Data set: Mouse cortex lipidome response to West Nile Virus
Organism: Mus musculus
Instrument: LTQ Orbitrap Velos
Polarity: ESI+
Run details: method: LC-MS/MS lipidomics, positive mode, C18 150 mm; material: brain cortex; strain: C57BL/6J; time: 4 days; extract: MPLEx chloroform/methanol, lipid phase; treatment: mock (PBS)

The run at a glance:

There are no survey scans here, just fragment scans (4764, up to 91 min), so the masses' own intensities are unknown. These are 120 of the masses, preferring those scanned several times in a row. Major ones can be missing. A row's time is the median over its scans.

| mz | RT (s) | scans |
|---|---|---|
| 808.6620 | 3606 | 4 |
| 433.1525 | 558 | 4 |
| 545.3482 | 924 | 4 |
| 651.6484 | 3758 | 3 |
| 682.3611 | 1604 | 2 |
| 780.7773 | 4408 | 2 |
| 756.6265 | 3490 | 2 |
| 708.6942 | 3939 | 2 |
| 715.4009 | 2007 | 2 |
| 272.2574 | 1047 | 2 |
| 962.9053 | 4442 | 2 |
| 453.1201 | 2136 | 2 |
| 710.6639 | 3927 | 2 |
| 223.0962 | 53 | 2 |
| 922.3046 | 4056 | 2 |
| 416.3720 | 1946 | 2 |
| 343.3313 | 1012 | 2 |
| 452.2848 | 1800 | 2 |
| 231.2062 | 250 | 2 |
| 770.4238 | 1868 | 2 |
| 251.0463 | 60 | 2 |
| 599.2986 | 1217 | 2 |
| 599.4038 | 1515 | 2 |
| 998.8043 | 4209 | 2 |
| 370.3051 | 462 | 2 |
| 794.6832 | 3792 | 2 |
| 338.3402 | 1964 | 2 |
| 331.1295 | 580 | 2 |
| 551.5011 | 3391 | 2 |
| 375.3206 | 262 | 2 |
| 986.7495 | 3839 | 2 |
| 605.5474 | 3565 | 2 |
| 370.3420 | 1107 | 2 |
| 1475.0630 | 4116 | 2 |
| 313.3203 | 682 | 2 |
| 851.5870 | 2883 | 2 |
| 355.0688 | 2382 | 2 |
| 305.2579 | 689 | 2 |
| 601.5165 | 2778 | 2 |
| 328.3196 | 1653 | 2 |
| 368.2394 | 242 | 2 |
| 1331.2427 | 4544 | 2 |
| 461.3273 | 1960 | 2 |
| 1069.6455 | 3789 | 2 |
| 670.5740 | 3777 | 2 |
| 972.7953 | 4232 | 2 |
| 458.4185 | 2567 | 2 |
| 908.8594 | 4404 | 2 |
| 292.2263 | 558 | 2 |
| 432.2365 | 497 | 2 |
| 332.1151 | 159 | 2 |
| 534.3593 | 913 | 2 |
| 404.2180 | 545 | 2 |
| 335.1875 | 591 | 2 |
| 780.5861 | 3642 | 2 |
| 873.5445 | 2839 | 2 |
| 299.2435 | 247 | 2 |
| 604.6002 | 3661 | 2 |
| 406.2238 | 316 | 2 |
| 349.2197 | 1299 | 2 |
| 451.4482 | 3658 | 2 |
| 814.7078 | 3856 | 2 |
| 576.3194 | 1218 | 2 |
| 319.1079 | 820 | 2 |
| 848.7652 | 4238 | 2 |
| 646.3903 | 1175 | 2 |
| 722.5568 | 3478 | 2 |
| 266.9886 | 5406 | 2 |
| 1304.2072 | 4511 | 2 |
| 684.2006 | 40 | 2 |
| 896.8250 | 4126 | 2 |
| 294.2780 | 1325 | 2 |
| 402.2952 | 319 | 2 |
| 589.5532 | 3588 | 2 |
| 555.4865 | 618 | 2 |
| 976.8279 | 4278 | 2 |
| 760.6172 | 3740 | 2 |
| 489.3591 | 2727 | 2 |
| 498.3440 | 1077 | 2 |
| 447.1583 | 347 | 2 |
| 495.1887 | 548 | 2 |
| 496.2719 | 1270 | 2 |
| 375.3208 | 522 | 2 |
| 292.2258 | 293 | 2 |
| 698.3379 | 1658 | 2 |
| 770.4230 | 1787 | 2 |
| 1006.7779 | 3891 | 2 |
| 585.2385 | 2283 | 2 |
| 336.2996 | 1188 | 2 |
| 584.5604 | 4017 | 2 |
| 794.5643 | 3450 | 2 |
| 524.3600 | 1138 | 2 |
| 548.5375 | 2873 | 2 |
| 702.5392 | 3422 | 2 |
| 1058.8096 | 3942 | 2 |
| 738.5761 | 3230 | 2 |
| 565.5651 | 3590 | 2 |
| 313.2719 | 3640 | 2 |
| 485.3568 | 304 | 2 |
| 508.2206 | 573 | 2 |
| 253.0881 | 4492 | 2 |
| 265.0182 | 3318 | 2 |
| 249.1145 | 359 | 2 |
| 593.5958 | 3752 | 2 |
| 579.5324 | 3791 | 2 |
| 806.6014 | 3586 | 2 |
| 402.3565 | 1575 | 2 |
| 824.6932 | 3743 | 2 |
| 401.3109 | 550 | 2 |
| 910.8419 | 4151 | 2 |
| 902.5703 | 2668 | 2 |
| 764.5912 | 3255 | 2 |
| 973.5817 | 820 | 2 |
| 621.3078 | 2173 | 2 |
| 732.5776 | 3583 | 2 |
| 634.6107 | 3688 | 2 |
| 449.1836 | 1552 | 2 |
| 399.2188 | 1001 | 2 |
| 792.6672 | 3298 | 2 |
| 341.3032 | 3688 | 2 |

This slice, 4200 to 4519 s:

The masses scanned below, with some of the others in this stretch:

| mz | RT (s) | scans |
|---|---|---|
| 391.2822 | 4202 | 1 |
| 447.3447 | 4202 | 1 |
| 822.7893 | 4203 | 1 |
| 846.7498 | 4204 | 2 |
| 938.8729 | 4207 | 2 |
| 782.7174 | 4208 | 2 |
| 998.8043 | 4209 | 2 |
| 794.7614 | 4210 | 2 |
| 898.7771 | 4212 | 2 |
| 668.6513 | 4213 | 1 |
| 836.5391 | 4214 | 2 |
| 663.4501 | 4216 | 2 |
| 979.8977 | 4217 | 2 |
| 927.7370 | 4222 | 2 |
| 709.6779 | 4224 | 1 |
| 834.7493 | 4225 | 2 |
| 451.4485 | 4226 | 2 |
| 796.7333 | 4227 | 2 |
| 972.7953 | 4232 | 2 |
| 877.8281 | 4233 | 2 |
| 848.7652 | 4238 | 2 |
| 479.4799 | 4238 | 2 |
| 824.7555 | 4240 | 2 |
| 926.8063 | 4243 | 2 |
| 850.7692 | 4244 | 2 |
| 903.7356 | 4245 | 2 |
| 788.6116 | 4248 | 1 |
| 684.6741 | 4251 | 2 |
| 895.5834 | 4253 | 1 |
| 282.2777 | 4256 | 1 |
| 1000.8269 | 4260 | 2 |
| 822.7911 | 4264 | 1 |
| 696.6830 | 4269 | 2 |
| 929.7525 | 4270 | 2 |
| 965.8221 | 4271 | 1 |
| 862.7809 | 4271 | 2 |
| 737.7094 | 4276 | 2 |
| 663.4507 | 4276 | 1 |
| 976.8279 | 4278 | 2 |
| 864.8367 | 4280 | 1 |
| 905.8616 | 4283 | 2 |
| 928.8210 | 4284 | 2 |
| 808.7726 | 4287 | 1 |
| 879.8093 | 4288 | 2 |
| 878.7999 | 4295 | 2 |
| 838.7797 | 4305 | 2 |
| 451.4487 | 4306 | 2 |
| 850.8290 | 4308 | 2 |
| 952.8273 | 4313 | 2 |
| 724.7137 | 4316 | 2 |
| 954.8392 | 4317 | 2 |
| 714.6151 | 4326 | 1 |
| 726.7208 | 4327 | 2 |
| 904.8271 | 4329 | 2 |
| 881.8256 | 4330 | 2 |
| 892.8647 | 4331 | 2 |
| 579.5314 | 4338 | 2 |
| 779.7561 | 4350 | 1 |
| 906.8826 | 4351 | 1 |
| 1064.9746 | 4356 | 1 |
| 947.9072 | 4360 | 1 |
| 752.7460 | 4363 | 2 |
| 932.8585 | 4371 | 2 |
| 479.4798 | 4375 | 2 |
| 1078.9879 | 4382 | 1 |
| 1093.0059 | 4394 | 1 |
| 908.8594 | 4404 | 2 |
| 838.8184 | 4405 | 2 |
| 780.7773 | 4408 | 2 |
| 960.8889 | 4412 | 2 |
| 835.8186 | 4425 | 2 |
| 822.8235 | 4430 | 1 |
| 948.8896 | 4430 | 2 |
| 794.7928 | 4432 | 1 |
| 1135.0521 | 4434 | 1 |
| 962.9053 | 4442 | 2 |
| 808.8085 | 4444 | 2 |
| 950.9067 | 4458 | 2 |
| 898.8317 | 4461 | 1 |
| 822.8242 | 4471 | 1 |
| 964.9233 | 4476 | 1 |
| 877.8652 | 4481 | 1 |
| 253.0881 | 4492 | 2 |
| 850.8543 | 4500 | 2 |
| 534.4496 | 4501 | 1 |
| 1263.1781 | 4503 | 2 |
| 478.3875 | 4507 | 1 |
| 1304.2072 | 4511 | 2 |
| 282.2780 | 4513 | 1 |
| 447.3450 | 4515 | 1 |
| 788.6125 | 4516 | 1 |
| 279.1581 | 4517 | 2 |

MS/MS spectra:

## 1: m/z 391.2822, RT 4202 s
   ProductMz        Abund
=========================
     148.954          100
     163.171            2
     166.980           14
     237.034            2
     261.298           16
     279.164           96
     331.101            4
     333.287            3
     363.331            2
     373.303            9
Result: Tentative composition C24H39O4+. A better scan would help confirm this. Some main peaks are unassigned, so the spectrum may be mixed.

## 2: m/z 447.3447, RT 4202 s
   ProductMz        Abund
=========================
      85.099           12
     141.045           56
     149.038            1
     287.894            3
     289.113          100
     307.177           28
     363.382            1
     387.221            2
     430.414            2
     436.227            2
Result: Tentative composition C28H47O4+. A better scan would help confirm this. Some main peaks are unassigned, so the spectrum may be mixed.

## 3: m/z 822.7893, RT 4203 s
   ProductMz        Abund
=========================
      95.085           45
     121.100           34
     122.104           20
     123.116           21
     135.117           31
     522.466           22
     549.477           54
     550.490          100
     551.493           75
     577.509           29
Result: Tentative composition C52H104NO5+.

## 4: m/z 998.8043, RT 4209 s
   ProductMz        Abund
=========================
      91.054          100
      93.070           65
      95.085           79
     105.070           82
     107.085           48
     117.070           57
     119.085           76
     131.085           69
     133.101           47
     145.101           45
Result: Tentative composition C65H106NO6+.

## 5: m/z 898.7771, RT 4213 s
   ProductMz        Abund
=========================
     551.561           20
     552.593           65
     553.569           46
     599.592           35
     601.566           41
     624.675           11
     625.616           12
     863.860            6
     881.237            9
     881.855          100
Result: The ion is C57H104NO6+. A better scan would help confirm this.

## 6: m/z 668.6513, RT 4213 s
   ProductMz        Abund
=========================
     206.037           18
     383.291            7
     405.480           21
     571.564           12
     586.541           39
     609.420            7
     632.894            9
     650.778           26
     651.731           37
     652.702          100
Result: Tentative composition C42H86NO4+. A better scan would help confirm this. Some main peaks are unassigned, so the spectrum may be mixed.

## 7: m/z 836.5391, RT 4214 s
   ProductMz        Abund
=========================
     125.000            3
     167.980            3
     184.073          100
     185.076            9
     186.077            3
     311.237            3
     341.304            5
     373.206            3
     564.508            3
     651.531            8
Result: Ion C46H79NO10P+, likely [M+H]+ of C46H78NO10P; structure open. (p = 0.84). Class: Glycerophospholipids.
Peak assignments: 184.073: C5H15NO4P+; 341.304: C21H41O3+

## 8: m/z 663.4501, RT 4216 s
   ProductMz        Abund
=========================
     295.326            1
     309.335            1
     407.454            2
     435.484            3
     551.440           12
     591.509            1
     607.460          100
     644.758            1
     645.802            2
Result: [M+H]+ of C42H63O4P, probably Tris(2,4-di-tert-butylphenyl)phosphate, CC(C)(C)c1ccc(OP(=O)(Oc2ccc(C(C)(C)C)cc2C(C)(C)C)Oc2ccc(C(C)(C)C)cc2C(C)(C)C)c(C(C)(C)C)c1. (p = 0.80). Class: Organic phosphoric acids and derivatives. A better scan would help confirm this.
Possible structures for C42H63O4P [M+H]+ (probability): 0.80 Tris(2,4-di-tert-butylphenyl)phosphate, CC(C)(C)c1ccc(OP(=O)(Oc2ccc(C(C)(C)C)cc2C(C)(C)C)Oc2ccc(C(C)(C)C)cc2C(C)(C)C)c(C(C)(C)C)c1; 0.03 tris(3,5-ditert-butylphenyl) phosphate, CC(C)(C)c1cc(OP(=O)(Oc2cc(C(C)(C)C)cc(C(C)(C)C)c2)Oc2cc(C(C)(C)C)cc(C(C)(C)C)c2)cc(C(C)(C)C)c1; 0.17 none of these

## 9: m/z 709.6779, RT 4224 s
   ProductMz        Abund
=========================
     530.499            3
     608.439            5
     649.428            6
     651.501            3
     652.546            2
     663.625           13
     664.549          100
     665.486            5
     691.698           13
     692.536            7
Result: Tentative composition C44H89N2O4+. This ion alone may not settle the call. Some main peaks are unassigned, so the spectrum may be mixed.

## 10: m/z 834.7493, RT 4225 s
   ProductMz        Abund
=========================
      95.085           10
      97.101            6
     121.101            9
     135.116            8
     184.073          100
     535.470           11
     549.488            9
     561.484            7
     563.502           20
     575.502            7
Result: By mass alone: 135.116 C10H15+, 121.101 C9H13+, 97.101 C7H13+, 95.085 C7H11+.

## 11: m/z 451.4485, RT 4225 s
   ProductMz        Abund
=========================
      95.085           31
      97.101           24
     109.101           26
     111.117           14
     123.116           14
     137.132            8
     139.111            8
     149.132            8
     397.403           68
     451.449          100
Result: Ranked ion formulas (unconfirmed): C30H59O2+, score 0.88. Assuming C30H59O2+: fragments: 397.403 C26H53O2+, 149.132 C11H17+, 139.111 C9H15O+, 137.132 C10H17+, 123.116 C9H15+, 111.117 C8H15+, 109.101 C8H13+, 97.101 C7H13+, 95.085 C7H11+.

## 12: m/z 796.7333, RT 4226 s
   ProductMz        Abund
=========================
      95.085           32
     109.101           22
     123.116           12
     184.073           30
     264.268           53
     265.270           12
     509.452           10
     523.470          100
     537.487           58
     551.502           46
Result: The ion is C49H98NO6+. (p = 0.91). Class: Glycerolipids.
Peak assignments: 95.085: C7H11+; 109.101: C8H13+; 123.116: C9H15+; 264.268: C18H34N+; 523.470: C33H63O4+; 537.487: C34H65O4+; 551.502: C35H67O4+

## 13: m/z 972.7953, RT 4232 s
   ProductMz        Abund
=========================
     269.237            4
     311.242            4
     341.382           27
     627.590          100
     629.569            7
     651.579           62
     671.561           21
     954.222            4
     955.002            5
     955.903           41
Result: Tentative composition C63H106NO6+. (p = 0.77).
Peak assignments: 627.590: C39H79O5+; 629.569: C38H77O6+; 671.561: C43H75O5+

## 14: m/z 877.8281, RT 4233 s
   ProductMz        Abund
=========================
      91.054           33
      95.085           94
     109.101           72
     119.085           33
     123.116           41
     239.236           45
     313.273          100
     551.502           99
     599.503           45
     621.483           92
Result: Tentative composition C55H109N2O5+. This ion alone may not settle the call. (p = 0.57).
Peak assignments: 91.054: C7H7+; 95.085: C7H11+; 109.101: C8H13+; 119.085: C9H11+; 123.116: C9H15+; 239.236: C16H31O+; 313.273: C19H37O3+; 551.502: C35H67O4+

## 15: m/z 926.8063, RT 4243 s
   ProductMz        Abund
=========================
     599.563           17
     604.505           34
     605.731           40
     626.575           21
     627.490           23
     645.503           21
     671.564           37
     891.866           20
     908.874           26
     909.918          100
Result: Tentative composition C59H106NO6+. The selected precursor is its M+2 isotope peak.

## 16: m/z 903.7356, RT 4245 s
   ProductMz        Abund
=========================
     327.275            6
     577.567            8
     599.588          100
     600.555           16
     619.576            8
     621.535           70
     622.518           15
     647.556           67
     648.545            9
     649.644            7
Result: The ion is C57H100NaO6+. A better scan would help confirm this.

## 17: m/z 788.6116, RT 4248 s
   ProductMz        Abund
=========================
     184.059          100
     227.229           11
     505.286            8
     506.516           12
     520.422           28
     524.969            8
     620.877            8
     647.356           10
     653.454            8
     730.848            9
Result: Tentative composition C44H87NO8P+. A better scan would help confirm this.

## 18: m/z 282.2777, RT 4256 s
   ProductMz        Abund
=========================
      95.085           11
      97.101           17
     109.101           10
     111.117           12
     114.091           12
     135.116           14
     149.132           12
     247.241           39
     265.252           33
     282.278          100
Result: Tentatively the lipid FA 18:1 amide (C18H35NO, [M+H]+). (p = 0.51).
Peak assignments: 95.085: C7H11+ loss of C11H25NO; 97.101: C7H13+ loss of C11H23NO; 109.101: C8H13+ loss of C10H23NO; 111.117: C8H15+ loss of C10H21NO; 114.091: C6H12NO+ loss of C12H24; 135.116: C10H15+; 149.132: C11H17+; 247.241: C18H31+ loss of H2O + NH3; 265.252: C18H33O+ loss of NH3; 282.278: precursor

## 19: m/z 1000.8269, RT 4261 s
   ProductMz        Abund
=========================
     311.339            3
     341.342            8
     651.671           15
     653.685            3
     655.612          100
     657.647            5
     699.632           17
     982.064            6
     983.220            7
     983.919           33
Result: Tentative composition C65H110NO6+. (p = 0.67).
Peak assignments: 341.342: C22H45O2+; 699.632: C49H81NO+•

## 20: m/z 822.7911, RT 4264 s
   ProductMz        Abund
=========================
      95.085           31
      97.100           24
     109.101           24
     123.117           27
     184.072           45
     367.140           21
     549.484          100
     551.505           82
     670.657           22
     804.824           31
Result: By mass alone: 123.117 C9H15+, 109.101 C8H13+, 97.100 C7H13+, 95.085 C7H11+.

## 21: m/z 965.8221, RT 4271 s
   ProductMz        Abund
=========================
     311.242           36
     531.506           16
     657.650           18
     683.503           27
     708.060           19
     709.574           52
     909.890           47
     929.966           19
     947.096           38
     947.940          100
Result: Tentative composition C61H109N2O6+. This ion alone may not settle the call.

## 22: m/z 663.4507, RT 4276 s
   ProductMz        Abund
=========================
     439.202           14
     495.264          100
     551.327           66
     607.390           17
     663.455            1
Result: [M+H]+ of C42H63O4P, probably Tris(2,4-di-tert-butylphenyl)phosphate, CC(C)(C)c1ccc(OP(=O)(Oc2ccc(C(C)(C)C)cc2C(C)(C)C)Oc2ccc(C(C)(C)C)cc2C(C)(C)C)c(C(C)(C)C)c1. (p = 0.80). Class: Organic phosphoric acids and derivatives.
Possible structures for C42H63O4P [M+H]+ (probability): 0.80 Tris(2,4-di-tert-butylphenyl)phosphate, CC(C)(C)c1ccc(OP(=O)(Oc2ccc(C(C)(C)C)cc2C(C)(C)C)Oc2ccc(C(C)(C)C)cc2C(C)(C)C)c(C(C)(C)C)c1; 0.04 tris(3,5-ditert-butylphenyl) phosphate, CC(C)(C)c1cc(OP(=O)(Oc2cc(C(C)(C)C)cc(C(C)(C)C)c2)Oc2cc(C(C)(C)C)cc(C(C)(C)C)c2)cc(C(C)(C)C)c1; 0.16 none of these
Peak assignments: 439.202: C26H32O4P+; 495.264: C30H40O4P+ loss of C12H24; 551.327: C34H48O4P+ loss of C8H16; 607.390: C38H56O4P+ loss of C4H8; 663.455: precursor

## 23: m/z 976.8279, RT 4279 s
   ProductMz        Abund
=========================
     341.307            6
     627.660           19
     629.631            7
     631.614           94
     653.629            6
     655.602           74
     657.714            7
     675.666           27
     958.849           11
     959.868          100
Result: The ion is C63H110NO6+. (p = 0.94). Class: Glycerolipids.
Peak assignments: 631.614: C46H79+; 655.602: C44H79O3+

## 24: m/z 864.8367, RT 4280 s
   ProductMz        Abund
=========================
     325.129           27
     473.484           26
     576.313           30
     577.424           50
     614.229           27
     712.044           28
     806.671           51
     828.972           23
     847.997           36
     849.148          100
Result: Tentative composition C55H110NO5+. A better scan would help confirm this.

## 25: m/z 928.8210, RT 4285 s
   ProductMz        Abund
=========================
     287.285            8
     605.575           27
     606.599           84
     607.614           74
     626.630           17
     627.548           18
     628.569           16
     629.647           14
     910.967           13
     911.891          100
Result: Tentative composition C59H108NO6+. The selected precursor is its M+2 isotope peak.

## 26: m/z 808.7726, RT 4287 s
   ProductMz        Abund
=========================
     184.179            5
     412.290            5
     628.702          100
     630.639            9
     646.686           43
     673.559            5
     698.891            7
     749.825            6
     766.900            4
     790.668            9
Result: Tentative composition C51H102NO5+.

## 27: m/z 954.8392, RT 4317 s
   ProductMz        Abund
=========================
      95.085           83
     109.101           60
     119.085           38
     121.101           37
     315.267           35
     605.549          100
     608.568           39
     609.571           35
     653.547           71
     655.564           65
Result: [M+NH4]+ of TG 58:5, C61H108O6 (rule-based lipid annotation).
Peak assignments: 95.085: C7H11+; 109.101: C8H13+; 119.085: C9H11+; 121.101: C9H13+; 315.267: C22H35O+; 605.549: C39H73O4+; 653.547: C43H73O4+; 655.564: C43H75O4+

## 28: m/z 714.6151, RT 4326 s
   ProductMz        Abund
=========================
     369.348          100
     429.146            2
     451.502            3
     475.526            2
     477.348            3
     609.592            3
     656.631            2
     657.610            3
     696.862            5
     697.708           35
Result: Lipid: CE 22:6 (C49H76O2, [M+NH4]+).

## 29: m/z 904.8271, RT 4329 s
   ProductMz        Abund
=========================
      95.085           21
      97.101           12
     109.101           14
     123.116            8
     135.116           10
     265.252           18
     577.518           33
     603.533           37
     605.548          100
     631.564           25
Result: triacylglycerol; TG 54:2; C57H106O6; [M+NH4]+. Only the total of carbons and double bonds is known.
Peak assignments: 95.085: C7H11+; 97.101: C7H13+; 109.101: C8H13+; 123.116: C9H15+; 135.116: C10H15+; 265.252: C18H33O+; 577.518: C37H69O4+; 603.533: C39H71O4+; 605.548: C39H73O4+; 631.564: C41H75O4+

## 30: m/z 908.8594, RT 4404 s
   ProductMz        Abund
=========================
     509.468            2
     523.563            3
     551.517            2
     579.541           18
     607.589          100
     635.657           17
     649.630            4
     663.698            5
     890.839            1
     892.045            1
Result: The ion is C57H114NO6+. (p = 1.00). Class: Glycerolipids.
Peak assignments: 663.698: C45H91O2+

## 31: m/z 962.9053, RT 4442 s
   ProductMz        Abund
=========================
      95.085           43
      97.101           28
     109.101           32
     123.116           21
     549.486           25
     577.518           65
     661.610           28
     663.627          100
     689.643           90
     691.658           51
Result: Level 3: TG 58:1 | C61H116O6 | [M+NH4]+. Only the total of carbons and double bonds is known.
Peak assignments: 95.085: C7H11+; 97.101: C7H13+; 109.101: C8H13+; 123.116: C9H15+; 549.486: C35H65O4+; 577.518: C37H69O4+; 661.610: C43H81O4+; 663.627: C43H83O4+; 689.643: C45H85O4+; 691.658: C45H87O4+

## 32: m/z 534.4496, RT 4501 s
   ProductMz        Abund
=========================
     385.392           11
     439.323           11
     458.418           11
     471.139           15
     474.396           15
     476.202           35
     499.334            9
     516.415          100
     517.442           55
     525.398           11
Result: Tentative composition C33H60NO4+.

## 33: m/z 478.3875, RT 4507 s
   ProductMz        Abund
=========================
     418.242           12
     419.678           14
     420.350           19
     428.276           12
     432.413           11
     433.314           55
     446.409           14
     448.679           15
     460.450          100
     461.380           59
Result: Tentative composition C29H52NO4+.

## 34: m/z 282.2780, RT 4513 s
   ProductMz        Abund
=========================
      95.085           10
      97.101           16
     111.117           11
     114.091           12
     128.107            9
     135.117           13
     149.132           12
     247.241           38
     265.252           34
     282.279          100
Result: Tentatively the lipid FA 18:1 amide (C18H35NO, [M+H]+). (p = 0.53).
Peak assignments: 95.085: C7H11+ loss of C11H25NO; 97.101: C7H13+ loss of C11H23NO; 111.117: C8H15+ loss of C10H21NO; 114.091: C6H12NO+ loss of C12H24; 128.107: C7H14NO+ loss of C11H22; 135.117: C10H15+; 149.132: C11H17+; 247.241: C18H31+ loss of H2O + NH3; 265.252: C18H33O+ loss of NH3; 282.279: precursor

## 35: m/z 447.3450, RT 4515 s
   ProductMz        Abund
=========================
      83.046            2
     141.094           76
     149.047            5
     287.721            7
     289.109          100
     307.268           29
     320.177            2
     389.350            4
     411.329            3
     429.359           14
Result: Tentative composition C28H47O4+. A better scan would help confirm this. Some main peaks are unassigned, so the spectrum may be mixed.

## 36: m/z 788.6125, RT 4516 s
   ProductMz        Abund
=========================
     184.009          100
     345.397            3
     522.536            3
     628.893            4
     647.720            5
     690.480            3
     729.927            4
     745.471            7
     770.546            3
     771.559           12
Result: Tentative composition C44H87NO8P+.

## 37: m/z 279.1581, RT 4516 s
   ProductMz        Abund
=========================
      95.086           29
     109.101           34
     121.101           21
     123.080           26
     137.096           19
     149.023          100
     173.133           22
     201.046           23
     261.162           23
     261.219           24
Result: Ion C16H23O4+, likely [M+H]+ of C16H22O4; structure open. (p = 0.82). Class: Benzene and substituted derivatives.
Possible structures for C16H22O4 [M+H]+ (probability): 0.09 Dibutyl phthalate, CCCCOC(=O)c1ccccc1C(=O)OCCCC; 0.03 Octyl hydrogen phthalate, CCCCCCCCOC(=O)c1ccccc1C(=O)O; 0.88 none of these
Peak assignments: 95.086: C7H11+ loss of C9H12O4; 109.101: C8H13+ loss of C8H10O4; 121.101: C9H13+ loss of C7H10O4; 123.080: C8H11O+ loss of C8H12O3; 137.096: C9H13O+ loss of C7H10O3; 149.023: C8H5O3+ loss of C8H18O; 173.133: C13H17+ loss of C3H6O4

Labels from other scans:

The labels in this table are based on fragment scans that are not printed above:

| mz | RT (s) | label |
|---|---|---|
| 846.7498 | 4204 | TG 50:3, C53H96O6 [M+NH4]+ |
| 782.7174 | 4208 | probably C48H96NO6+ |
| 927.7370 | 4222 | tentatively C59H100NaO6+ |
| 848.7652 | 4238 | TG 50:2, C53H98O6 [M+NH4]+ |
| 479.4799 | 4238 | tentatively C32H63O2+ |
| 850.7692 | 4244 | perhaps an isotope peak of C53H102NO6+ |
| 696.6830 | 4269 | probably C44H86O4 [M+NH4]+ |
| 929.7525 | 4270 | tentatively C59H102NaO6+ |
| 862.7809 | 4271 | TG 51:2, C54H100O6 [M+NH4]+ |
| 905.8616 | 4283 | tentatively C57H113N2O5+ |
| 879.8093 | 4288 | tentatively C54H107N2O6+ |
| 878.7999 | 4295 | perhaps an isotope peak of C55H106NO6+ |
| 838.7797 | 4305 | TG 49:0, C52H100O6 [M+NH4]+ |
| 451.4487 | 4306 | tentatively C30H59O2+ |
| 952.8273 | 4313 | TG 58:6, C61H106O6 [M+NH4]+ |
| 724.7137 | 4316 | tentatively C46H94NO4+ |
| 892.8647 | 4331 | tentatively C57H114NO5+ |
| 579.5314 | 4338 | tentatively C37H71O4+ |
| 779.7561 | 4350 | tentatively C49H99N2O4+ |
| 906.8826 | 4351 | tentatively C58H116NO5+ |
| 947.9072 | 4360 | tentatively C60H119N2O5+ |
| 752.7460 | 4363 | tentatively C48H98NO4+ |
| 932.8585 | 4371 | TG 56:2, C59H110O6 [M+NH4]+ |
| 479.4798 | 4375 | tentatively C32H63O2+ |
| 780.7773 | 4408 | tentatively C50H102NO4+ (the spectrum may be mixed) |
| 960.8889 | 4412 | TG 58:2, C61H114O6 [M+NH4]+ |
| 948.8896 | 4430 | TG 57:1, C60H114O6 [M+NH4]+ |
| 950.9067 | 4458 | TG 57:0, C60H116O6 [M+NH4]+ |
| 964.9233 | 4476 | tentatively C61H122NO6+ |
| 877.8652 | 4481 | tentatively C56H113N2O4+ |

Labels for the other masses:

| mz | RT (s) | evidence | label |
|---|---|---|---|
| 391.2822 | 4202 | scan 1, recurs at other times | tentatively C24H39O4+ (the spectrum may be mixed) (perhaps background, or a peak's tail) |
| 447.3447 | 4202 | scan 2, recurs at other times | tentatively C28H47O4+ (the spectrum may be mixed) (perhaps background, or a peak's tail) |
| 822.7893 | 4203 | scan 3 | tentatively C52H104NO5+ |
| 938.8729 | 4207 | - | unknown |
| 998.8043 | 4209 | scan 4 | perhaps an isotope peak of C65H106NO6+ |
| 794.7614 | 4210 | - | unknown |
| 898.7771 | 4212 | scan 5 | probably C57H104NO6+ |
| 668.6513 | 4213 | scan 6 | tentatively C42H86NO4+ (the spectrum may be mixed) |
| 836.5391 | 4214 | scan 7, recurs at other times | probably C46H78NO10P [M+H]+ (perhaps background, or a peak's tail) |
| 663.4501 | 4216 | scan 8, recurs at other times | likely Tris(2,4-di-tert-butylphenyl)phosphate, C42H63O4P [M+H]+, usually a lab contaminant (perhaps background, or a peak's tail) |
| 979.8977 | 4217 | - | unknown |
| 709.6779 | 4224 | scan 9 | tentatively C44H89N2O4+ (the spectrum may be mixed) |
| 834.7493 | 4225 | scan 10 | unknown |
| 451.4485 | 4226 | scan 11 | unknown |
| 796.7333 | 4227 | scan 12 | C49H98NO6+ |
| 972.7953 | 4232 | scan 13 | tentatively C63H106NO6+ |
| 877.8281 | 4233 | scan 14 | tentatively C55H109N2O5+ |
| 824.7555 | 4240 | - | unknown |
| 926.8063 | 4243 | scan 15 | perhaps an isotope peak of C59H106NO6+ |
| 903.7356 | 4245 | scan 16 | probably C57H100NaO6+ |
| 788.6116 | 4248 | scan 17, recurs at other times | tentatively C44H87NO8P+ (perhaps background, or a peak's tail) |
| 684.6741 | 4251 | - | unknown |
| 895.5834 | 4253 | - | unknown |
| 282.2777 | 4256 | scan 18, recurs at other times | tentatively FA 18:1 amide, C18H35NO [M+H]+, usually a lab contaminant (perhaps background, or a peak's tail) |
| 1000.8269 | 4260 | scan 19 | tentatively C65H110NO6+ |
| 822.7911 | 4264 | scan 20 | unknown |
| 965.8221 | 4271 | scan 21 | tentatively C61H109N2O6+ |
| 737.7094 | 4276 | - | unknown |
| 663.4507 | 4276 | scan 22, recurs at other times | likely Tris(2,4-di-tert-butylphenyl)phosphate, C42H63O4P [M+H]+, usually a lab contaminant (perhaps background, or a peak's tail) |
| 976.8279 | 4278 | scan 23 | C63H110NO6+ |
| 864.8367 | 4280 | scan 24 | tentatively C55H110NO5+ |
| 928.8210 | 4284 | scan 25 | perhaps an isotope peak of C59H108NO6+ |
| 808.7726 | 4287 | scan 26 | tentatively C51H102NO5+ |
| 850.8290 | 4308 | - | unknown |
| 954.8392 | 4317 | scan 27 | TG 58:5, C61H108O6 [M+NH4]+ |
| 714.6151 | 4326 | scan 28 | CE 22:6, C49H76O2 [M+NH4]+ |
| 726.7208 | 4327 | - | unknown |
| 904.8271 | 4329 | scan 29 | TG 54:2, C57H106O6 [M+NH4]+ |
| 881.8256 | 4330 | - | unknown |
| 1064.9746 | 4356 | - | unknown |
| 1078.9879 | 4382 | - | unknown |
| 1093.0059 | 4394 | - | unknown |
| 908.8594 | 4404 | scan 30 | C57H114NO6+ |
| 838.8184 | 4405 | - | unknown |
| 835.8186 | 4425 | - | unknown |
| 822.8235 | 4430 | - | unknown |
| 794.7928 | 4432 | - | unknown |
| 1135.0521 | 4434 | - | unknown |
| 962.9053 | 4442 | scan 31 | TG 58:1, C61H116O6 [M+NH4]+ |
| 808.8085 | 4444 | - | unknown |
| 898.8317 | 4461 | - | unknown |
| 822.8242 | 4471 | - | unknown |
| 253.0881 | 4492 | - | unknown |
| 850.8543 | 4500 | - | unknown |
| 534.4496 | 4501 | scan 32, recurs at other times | tentatively C33H60NO4+ (perhaps background, or a peak's tail) |
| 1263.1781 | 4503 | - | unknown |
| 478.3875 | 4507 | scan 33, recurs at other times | tentatively C29H52NO4+ (perhaps background, or a peak's tail) |
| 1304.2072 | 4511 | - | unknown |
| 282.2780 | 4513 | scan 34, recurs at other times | tentatively FA 18:1 amide, C18H35NO [M+H]+, usually a lab contaminant (perhaps background, or a peak's tail) |
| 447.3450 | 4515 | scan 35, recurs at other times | tentatively C28H47O4+ (the spectrum may be mixed) (perhaps background, or a peak's tail) |
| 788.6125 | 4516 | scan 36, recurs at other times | tentatively C44H87NO8P+ (perhaps background, or a peak's tail) |
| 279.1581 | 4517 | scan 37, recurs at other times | probably C16H22O4 [M+H]+ (perhaps background, or a peak's tail) |